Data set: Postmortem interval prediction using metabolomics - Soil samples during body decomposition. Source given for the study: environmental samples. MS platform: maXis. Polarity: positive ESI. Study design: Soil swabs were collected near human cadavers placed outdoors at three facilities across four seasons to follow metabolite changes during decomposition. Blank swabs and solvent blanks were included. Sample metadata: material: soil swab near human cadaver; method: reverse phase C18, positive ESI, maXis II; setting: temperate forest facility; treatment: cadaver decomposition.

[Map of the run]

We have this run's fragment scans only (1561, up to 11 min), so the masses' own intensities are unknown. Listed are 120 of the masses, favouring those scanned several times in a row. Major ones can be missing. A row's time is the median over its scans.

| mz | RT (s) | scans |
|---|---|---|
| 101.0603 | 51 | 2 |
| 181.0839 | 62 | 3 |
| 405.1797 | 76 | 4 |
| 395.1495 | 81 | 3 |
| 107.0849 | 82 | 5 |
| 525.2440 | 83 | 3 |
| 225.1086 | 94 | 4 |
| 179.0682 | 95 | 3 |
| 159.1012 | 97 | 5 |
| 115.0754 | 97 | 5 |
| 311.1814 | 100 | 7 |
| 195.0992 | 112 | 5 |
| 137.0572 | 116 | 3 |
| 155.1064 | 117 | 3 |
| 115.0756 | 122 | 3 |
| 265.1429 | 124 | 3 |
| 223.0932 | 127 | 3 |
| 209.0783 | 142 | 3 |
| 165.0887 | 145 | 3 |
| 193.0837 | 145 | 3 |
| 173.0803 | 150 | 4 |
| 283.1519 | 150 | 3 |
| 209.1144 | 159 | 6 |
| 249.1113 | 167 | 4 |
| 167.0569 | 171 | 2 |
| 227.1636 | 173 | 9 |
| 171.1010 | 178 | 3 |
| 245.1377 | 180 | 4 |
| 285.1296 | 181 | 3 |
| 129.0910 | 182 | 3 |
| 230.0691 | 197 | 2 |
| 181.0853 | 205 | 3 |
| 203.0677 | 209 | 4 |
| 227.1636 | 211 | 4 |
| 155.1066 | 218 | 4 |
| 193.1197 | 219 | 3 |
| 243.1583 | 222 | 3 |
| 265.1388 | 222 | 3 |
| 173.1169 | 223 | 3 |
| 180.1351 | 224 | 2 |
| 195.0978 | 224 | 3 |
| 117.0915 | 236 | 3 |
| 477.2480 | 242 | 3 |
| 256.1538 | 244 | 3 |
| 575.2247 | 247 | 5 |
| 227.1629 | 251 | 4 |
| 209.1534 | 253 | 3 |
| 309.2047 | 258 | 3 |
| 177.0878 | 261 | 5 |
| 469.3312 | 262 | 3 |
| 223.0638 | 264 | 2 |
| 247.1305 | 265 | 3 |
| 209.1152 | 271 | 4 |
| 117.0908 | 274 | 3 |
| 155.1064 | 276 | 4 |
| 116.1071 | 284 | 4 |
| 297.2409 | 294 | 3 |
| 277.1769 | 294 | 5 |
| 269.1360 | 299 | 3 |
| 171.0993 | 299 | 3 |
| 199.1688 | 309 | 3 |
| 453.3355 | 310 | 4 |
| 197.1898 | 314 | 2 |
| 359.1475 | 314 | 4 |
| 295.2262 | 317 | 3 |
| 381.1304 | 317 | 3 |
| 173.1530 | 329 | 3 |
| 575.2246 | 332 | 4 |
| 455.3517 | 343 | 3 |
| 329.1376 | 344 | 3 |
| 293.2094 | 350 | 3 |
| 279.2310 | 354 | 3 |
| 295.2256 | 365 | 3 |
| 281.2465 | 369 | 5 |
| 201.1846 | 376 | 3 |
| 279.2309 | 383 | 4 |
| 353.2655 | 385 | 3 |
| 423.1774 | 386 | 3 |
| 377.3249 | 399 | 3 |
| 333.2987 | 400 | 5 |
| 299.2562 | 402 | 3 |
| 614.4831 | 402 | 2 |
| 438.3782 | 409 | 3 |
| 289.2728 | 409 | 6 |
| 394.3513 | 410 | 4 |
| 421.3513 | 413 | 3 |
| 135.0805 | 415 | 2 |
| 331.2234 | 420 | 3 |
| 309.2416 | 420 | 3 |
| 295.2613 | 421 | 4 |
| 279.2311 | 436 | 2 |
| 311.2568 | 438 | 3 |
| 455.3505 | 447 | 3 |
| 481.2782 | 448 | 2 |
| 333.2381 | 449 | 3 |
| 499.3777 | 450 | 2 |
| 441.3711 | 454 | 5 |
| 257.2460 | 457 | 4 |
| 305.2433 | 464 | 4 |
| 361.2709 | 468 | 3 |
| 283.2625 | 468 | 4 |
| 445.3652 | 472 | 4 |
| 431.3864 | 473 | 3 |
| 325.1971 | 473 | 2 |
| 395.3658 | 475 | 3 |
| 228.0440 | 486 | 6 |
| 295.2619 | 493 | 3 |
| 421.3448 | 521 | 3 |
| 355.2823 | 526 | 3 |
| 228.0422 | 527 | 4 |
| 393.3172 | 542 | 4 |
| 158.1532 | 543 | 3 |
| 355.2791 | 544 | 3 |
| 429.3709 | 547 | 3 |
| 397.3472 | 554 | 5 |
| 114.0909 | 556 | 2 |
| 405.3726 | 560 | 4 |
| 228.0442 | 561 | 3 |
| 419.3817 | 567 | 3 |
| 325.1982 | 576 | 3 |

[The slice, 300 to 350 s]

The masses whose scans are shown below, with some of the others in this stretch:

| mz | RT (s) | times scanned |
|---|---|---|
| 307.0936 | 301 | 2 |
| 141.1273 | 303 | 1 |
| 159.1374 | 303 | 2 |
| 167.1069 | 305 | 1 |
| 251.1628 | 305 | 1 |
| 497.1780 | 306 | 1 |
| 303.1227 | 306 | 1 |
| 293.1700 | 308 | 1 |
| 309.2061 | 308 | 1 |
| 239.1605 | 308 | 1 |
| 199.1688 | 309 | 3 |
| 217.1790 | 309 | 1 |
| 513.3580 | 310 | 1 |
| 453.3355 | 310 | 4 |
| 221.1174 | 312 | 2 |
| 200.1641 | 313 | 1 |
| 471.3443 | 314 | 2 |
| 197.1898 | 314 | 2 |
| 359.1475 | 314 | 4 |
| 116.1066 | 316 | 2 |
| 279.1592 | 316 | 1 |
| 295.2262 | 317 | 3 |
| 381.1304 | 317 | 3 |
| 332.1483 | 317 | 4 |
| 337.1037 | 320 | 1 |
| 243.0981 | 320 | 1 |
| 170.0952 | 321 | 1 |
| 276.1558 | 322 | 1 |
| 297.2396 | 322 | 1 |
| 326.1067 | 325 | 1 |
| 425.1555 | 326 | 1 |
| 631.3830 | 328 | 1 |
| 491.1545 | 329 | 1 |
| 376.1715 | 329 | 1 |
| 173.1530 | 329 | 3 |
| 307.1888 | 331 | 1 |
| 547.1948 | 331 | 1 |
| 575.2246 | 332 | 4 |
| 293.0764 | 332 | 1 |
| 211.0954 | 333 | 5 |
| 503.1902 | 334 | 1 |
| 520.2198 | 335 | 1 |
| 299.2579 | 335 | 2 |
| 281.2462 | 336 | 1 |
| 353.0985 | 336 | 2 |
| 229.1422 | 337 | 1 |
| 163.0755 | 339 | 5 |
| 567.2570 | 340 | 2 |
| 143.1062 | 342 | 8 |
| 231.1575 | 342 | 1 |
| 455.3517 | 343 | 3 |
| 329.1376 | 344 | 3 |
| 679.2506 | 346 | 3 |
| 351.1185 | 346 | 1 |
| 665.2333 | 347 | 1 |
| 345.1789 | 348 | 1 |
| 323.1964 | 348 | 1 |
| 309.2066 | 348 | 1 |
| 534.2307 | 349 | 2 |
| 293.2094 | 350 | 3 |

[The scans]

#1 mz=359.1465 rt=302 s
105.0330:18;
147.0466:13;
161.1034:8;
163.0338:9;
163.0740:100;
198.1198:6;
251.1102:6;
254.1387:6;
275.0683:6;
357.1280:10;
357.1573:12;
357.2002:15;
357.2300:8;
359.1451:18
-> C20H23O6+; most likely C20H22O6 as [M+H]+. No structure assigned. This scan alone may not settle the call.
Fragment ions:
359.1451: C20H23O6+ precursor
275.0683: C18H11O3+
163.0740: C10H11O2+
105.0330: C7H5O+

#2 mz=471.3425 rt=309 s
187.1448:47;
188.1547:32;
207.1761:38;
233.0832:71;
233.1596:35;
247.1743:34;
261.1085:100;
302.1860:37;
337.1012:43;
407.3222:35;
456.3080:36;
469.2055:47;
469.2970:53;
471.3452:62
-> Ion formula probably C30H47O4+. This scan alone may not settle the call. Some main peaks are unassigned, so the spectrum may be mixed.

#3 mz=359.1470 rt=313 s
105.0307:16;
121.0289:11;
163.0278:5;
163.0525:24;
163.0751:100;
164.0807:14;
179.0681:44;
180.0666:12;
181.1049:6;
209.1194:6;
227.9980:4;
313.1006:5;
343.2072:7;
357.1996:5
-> C20H23O6+; most likely C20H22O6 as [M+H]+. No structure assigned. Class: Benzene and substituted derivatives.
Fragment ions:
209.1194: C12H17O3+
179.0681: C10H11O3+
163.0751: C10H11O2+
163.0525: C13H7+
121.0289: C7H5O2+

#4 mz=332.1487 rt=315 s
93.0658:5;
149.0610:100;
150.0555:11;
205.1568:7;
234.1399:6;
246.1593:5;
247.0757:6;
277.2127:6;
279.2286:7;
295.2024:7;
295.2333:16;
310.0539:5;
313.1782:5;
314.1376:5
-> Ion formula probably C18H22NO5+.
Fragment ions:
314.1376: C18H20NO4+
247.0757: C17H11O2+
150.0555: C8H8NO2+
149.0610: C9H9O2+

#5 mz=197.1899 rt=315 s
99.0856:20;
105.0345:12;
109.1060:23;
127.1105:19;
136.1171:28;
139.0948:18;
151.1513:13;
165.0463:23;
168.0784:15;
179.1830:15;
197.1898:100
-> Ion formula probably C13H25O+.

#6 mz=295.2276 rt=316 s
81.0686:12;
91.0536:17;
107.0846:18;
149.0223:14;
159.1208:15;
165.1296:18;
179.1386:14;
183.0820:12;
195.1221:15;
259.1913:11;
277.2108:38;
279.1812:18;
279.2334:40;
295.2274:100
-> Ion formula probably C18H31O3+.

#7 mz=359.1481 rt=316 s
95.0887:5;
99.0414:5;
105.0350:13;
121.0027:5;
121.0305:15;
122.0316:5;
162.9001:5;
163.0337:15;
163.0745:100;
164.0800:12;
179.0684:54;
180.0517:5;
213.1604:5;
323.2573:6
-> Ion formula C20H23O6+; adduct and structure open. This scan alone may not settle the call.
Fragment ions:
179.0684: C10H11O3+
163.0745: C10H11O2+
105.0350: C7H5O+

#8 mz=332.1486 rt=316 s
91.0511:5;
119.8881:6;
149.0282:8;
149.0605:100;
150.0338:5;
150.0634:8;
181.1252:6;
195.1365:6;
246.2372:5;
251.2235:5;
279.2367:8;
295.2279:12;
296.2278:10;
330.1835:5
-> C18H22NO5+; most likely C18H18O5 as [M+NH4]+. No structure assigned. This scan alone may not settle the call.
Ranked candidates for C18H18O5 [M+NH4]+:
Diethylene glycol dibenzoate, O=C(OCCOCCOC(=O)c1ccccc1)c1ccccc1 (32%)
none of these (68%)
Fragment ions:
195.1365: C12H19O2+
149.0605: C9H9O2+

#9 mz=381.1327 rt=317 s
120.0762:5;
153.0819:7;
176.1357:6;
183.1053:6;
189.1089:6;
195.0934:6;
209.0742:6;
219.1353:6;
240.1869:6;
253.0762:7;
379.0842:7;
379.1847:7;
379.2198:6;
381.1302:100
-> This mass peaks at the same time as that of scan 1, and together they fit one molecule, C20H22O6, as [M+H]+ there and [M+Na]+ here. The ion is then C20H22NaO6+.

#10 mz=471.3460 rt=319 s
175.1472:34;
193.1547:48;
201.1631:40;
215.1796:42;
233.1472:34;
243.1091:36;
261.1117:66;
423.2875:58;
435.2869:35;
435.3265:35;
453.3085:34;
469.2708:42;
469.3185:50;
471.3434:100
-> Ion formula C30H47O4+; adduct and structure open.
Fragment ions:
471.3434: C30H47O4+ precursor
435.3265: C30H43O2+
423.2875: C28H39O3+
261.1117: C15H17O4+
215.1796: C16H23+
201.1631: C15H21+
175.1472: C13H19+

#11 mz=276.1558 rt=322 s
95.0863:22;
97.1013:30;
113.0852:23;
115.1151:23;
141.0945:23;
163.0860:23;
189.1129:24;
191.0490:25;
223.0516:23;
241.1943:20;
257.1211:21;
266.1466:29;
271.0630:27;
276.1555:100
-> Small ions: 97.1013 C7H13+, 95.0863 C7H11+.

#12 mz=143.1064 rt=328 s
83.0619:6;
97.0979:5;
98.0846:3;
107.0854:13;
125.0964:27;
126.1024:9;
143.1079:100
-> C8H15O2+; most likely C8H14O2 as [M+H]+. No structure assigned.
Ranked candidates for C8H14O2 [M+H]+:
gamma-Octanolactone, CCCCC1CCC(=O)O1 (16%)
octane-2,7-dione, CC(=O)CCCCC(C)=O (3%)
1,4-dimethyl-7-oxabicyclo[2.2.1]heptan-2-ol, CC12CCC(C)(O1)C(O)C2 (3%)
none of these (78%)
Fragment ions:
143.1079: C8H15O2+ precursor
125.0964: C8H13O+
107.0854: C8H11+

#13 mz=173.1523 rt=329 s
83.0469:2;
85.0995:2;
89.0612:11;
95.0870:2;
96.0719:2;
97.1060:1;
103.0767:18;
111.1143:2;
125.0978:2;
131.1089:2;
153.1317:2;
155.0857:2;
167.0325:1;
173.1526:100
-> C10H21O2+; most likely C10H20O2 as [M+H]+. No structure assigned.
Ranked candidates for C10H20O2 [M+H]+:
Capric acid, CCCCCCCCCC(=O)O (44%)
Methyl nonanoate, CCCCCCCCC(=O)OC (19%)
3-Methylbutyl 2-methylbutanoate, CCC(C)C(=O)OCCC(C)C (6%)
none of these (31%)
Fragment ions:
173.1526: C10H21O2+ precursor
125.0978: C8H13O+
103.0767: C5H11O2+
95.0870: C7H11+
85.0995: C6H13+

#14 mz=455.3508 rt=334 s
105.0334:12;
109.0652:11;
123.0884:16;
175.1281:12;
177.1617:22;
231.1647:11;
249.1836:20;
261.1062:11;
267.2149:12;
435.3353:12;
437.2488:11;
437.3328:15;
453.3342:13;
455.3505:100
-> Ion formula probably C30H47O3+. This scan alone may not settle the call.

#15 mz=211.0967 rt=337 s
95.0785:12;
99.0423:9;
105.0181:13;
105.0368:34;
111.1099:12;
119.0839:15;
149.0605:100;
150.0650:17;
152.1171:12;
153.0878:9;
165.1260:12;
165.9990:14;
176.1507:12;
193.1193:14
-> Ion formula probably C11H15O4+. This scan alone may not settle the call.

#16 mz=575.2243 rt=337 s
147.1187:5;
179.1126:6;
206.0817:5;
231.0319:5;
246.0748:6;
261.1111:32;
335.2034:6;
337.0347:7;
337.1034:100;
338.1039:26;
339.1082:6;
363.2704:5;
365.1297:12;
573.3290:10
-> C31H36NaO9+; most likely C31H36O9 as [M+Na]+. No structure assigned. This scan alone may not settle the call.
Fragment ions:
147.1187: C11H15+

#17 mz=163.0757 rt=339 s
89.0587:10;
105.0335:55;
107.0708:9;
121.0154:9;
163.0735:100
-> Ion formula C10H11O2+; adduct and structure open. This scan alone may not settle the call.
Ranked candidates:
Benzoylacetone, CC(=O)CC(=O)c1ccccc1 as [M+H]+ (15%)
Allyl benzoate, C=CCOC(=O)c1ccccc1 as [M+H]+ (10%)
3-hydroxypropyl benzoate, O=C(OCCCO)c1ccccc1 as [M+H-H2O]+ (3%)
none of these (72%)
Fragment ions:
163.0735: C10H11O2+ precursor
105.0335: C7H5O+

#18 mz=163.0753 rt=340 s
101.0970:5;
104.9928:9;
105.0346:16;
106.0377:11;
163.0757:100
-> Ion formula C10H11O2+; adduct and structure open. This scan alone may not settle the call.

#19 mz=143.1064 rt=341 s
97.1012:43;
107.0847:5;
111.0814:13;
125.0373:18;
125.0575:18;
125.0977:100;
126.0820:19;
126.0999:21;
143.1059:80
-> C8H15O2+; most likely C8H14O2 as [M+H]+. No structure assigned.
Ranked candidates for C8H14O2 [M+H]+:
gamma-Octanolactone, CCCCC1CCC(=O)O1 (21%)
CCCC1CCCC(=O)O1 (14%)
none of these (65%)
Fragment ions:
143.1059: C8H15O2+ precursor
125.0977: C8H13O+
111.0814: C7H11O+
107.0847: C8H11+
97.1012: C7H13+

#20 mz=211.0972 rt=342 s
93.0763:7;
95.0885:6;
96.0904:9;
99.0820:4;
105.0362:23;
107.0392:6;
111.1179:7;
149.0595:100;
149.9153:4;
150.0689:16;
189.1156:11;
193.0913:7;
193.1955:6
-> [M+H]+ of C11H14O4, probably 2-(2-Hydroxyethoxy)ethyl benzoate, O=C(OCCOCCO)c1ccccc1. Class: Benzene and substituted derivatives. This scan alone may not settle the call.
Ranked candidates for C11H14O4 [M+H]+:
2-(2-Hydroxyethoxy)ethyl benzoate, O=C(OCCOCCO)c1ccccc1 (77%)
none of these (23%)
Fragment ions:
149.0595: C9H9O2+
111.1179: C8H15+

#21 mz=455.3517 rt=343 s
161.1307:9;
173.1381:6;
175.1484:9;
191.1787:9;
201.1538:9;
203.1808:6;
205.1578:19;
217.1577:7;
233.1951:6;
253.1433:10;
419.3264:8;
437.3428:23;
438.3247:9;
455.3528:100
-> Ion formula probably C30H47O3+.
Ranked candidates for C30H46O3 [M+H]+:
Abruslactone A, CC12CC(OC1=O)C1(C)CCC3(C)C(=CCC4C5(C)CCC(O)C(C)(C)C5CCC43C)C1C2 (13%)
Melilotigenin B, CC1(C)CC(=O)C2(C)CCC3(C)C(=CCC4C5(C)CCC(=O)C(C)(CO)C5CCC43C)C2C1 (4%)
none of these (83%)
Fragment ions:
455.3528: C30H47O3+ precursor
437.3428: C30H45O2+
419.3264: C30H43O+
217.1577: C15H21O+
205.1578: C14H21O+
203.1808: C15H23+
191.1787: C14H23+
175.1484: C13H19+
161.1307: C12H17+

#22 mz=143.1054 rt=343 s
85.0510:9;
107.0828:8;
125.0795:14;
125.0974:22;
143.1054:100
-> C8H15O2+; most likely C8H14O2 as [M+H]+. No structure assigned.

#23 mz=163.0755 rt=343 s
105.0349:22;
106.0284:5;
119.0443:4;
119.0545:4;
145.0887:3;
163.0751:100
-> Ion formula C10H11O2+; adduct and structure open. This scan alone may not settle the call.
Ranked candidates for C10H10O2 [M+H]+:
Allyl benzoate, C=CCOC(=O)c1ccccc1 (12%)
Benzoylacetone, CC(=O)CC(=O)c1ccccc1 (8%)
5-methylidene-4-oxatricyclo[5.2.1.02,6]dec-8-en-3-one, C=C1OC(=O)C2C3C=CC(C3)C12 (8%)
1-(7-methoxycyclohepta-1,3,4,6-tetraen-1-yl)ethanone, COC1=CC=C=CC=C1C(C)=O (4%)
[6-(2-methoxyethenyl)cyclohexa-2,4-dien-1-ylidene]methanone, COC=CC1C=CC=CC1=C=O (4%)
none of these (64%)
Fragment ions:
163.0751: C10H11O2+ precursor
105.0349: C7H5O+

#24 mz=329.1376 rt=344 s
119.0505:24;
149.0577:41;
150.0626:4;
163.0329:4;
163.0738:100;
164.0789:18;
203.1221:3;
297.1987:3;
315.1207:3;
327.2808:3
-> [M+H]+ of C19H20O5; best candidate, uncertain: 2-(2-benzoyloxyethoxy)ethyl 4-methylbenzoate, Cc1ccc(C(=O)OCCOCCOC(=O)c2ccccc2)cc1. Class: Benzene and substituted derivatives.
Ranked candidates for C19H20O5 [M+H]+:
2-(2-benzoyloxyethoxy)ethyl 4-methylbenzoate, Cc1ccc(C(=O)OCCOCCOC(=O)c2ccccc2)cc1 (58%)
none of these (42%)
Fragment ions:
163.0738: C10H11O2+
149.0577: C9H9O2+
119.0505: C8H7O+

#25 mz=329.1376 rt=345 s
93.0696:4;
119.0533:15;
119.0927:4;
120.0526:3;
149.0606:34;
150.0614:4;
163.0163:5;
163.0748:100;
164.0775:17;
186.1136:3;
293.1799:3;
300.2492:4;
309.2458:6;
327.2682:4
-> Ion formula probably C19H21O5+. This scan alone may not settle the call.
Fragment ions:
163.0748: C10H11O2+
149.0606: C9H9O2+

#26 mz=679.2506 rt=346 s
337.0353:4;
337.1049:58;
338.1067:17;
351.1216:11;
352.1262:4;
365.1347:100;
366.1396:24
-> [2M+Na]+ of C19H20O5; best candidate, uncertain: 2-(2-benzoyloxyethoxy)ethyl 4-methylbenzoate, Cc1ccc(C(=O)OCCOCCOC(=O)c2ccccc2)cc1. Class: Benzene and substituted derivatives. Another ion of the same compound would help confirm this.

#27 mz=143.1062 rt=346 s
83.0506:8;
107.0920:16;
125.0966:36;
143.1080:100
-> C8H15O2+; most likely C8H14O2 as [M+H]+. No structure assigned.
Ranked candidates for C8H14O2 [M+H]+:
3-ethyl-6-methyl-2,5-dioxabicyclo[2.2.1]heptane, CCC1OC2CC1OC2C (18%)
2,5-dimethyl-3-hexyne-2,5-diol, CC(C)(O)C#CC(C)(C)O (10%)
2-ethyl-2-methyloxan-3-one, CCC1(C)OCCCC1=O (9%)
5-hydroxy-3,5-dimethylhex-3-en-2-one, CC(=O)C(C)=CC(C)(C)O (5%)
none of these (58%)
Fragment ions:
143.1080: C8H15O2+ precursor
125.0966: C8H13O+
83.0506: C5H7O+

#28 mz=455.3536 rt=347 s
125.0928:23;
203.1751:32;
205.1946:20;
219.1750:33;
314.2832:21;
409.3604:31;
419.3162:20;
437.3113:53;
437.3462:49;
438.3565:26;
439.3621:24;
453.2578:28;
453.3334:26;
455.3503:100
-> Ion formula probably C30H47O3+. This scan alone may not settle the call. Some main peaks are unassigned, so the spectrum may be mixed.

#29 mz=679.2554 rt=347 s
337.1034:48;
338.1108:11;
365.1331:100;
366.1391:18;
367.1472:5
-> C38H40NaO10+; most likely C19H20O5 as [2M+Na]+. No structure assigned. Another ion of the same compound would help confirm this.

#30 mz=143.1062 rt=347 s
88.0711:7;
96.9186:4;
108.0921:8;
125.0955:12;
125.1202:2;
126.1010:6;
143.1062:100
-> C8H15O2+; most likely C8H14O2 as [M+H]+. No structure assigned.
Ranked candidates for C8H14O2 [M+H]+:
gamma-Octanolactone, CCCCC1CCC(=O)O1 (15%)
3-hydroxy-2,2,3-trimethylcyclopentan-1-one, CC1(O)CCC(=O)C1(C)C (5%)
1-(2-methyloxolan-2-yl)propan-1-one, CCC(=O)C1(C)CCCO1 (5%)
none of these (75%)
Fragment ions:
143.1062: C8H15O2+ precursor
125.0955: C8H13O+

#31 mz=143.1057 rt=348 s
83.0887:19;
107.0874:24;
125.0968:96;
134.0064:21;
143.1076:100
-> C8H15O2+; most likely C8H14O2 as [M+H]+. No structure assigned.
Ranked candidates for C8H14O2 [M+H]+:
gamma-Octanolactone, CCCCC1CCC(=O)O1 (26%)
2-hydroxy-2,5,5-trimethylcyclopentan-1-one, CC1(C)CCC(C)(O)C1=O (12%)
3-hydroxy-2,2,3-trimethylcyclopentan-1-one, CC1(O)CCC(=O)C1(C)C (4%)
none of these (58%)
Fragment ions:
143.1076: C8H15O2+ precursor
125.0968: C8H13O+

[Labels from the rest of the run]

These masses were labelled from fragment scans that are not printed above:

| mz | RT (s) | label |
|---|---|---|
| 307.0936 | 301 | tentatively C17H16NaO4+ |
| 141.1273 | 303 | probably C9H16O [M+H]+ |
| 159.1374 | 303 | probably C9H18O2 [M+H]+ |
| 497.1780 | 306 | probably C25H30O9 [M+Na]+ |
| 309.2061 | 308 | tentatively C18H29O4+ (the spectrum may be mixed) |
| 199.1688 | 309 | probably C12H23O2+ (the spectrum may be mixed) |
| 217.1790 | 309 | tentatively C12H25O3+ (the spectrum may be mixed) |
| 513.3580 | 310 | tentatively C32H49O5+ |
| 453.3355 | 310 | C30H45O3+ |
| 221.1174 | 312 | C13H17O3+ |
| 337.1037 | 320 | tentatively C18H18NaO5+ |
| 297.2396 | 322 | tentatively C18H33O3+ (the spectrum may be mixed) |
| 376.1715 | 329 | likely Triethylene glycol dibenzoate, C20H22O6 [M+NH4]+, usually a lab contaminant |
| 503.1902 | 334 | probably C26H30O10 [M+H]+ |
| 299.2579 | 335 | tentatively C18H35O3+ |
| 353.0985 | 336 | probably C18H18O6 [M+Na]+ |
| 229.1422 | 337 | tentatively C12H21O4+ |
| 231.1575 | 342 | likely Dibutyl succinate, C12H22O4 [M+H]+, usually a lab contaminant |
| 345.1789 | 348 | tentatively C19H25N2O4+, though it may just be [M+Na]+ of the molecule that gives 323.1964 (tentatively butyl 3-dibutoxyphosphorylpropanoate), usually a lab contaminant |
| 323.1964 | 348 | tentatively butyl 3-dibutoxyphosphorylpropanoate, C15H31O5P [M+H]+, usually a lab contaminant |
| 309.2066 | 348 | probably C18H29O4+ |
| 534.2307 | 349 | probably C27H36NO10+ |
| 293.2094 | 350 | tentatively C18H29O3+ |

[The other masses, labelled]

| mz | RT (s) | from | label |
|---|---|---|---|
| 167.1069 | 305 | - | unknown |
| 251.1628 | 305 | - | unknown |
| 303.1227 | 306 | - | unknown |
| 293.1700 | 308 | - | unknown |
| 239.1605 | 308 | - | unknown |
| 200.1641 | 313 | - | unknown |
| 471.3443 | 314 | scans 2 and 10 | tentatively C30H47O4+ (the spectrum may be mixed) |
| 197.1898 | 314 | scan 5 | tentatively C13H25O+ |
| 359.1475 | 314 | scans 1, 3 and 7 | probably C20H22O6 [M+H]+ |
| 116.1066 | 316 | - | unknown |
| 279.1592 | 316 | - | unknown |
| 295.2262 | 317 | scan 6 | tentatively C18H31O3+ |
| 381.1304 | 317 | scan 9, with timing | probably [M+Na]+ of the molecule that gives 359.1475 (C20H22O6) |
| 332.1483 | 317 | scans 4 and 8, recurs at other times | probably C18H18O5 [M+NH4]+ (perhaps background, or a peak's tail) |
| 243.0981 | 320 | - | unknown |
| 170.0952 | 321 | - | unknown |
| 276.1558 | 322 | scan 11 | unknown |
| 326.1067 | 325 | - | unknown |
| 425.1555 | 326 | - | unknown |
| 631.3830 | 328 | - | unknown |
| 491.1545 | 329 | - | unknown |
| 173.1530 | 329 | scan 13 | probably C10H20O2 [M+H]+ |
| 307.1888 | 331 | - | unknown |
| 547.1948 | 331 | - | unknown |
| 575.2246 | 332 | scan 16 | probably C31H36O9 [M+Na]+ |
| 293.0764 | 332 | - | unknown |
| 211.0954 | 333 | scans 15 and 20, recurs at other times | likely 2-(2-Hydroxyethoxy)ethyl benzoate, C11H14O4 [M+H]+, usually a lab contaminant (perhaps background, or a peak's tail) |
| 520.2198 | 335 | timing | probably [M+NH4]+ of the molecule that gives 503.1902 (C26H30O10) |
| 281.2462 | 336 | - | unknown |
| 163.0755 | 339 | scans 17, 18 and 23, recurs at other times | probably C10H11O2+ (perhaps background, or a peak's tail) |
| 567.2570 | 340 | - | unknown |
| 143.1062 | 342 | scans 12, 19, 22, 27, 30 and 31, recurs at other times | probably C8H14O2 [M+H]+ (perhaps background, or a peak's tail) |
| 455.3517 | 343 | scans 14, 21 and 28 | tentatively C30H47O3+ |
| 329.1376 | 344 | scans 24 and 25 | tentatively 2-(2-benzoyloxyethoxy)ethyl 4-methylbenzoate, C19H20O5 [M+H]+, usually a lab contaminant |
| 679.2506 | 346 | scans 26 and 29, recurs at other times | tentatively 2-(2-benzoyloxyethoxy)ethyl 4-methylbenzoate, C19H20O5 [2M+Na]+, usually a lab contaminant (perhaps background, or a peak's tail) |
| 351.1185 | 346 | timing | probably [M+Na]+ of the molecule that gives 329.1376 (tentatively 2-(2-benzoyloxyethoxy)ethyl 4-methylbenzoate), usually a lab contaminant |
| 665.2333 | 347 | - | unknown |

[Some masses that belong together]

- At 314 s, 2 masses probably come from one molecule, C20H22O6: 359.1475 [M+H]+ and 381.1304 [M+Na]+.
- At 334 s, 2 masses probably come from one molecule, C26H30O10: 503.1902 [M+H]+ and 520.2198 [M+NH4]+.
- At 344 s, 2 masses probably come from one molecule, tentatively 2-(2-benzoyloxyethoxy)ethyl 4-methylbenzoate (C19H20O5), usually a lab contaminant: 329.1376 [M+H]+ and 351.1185 [M+Na]+.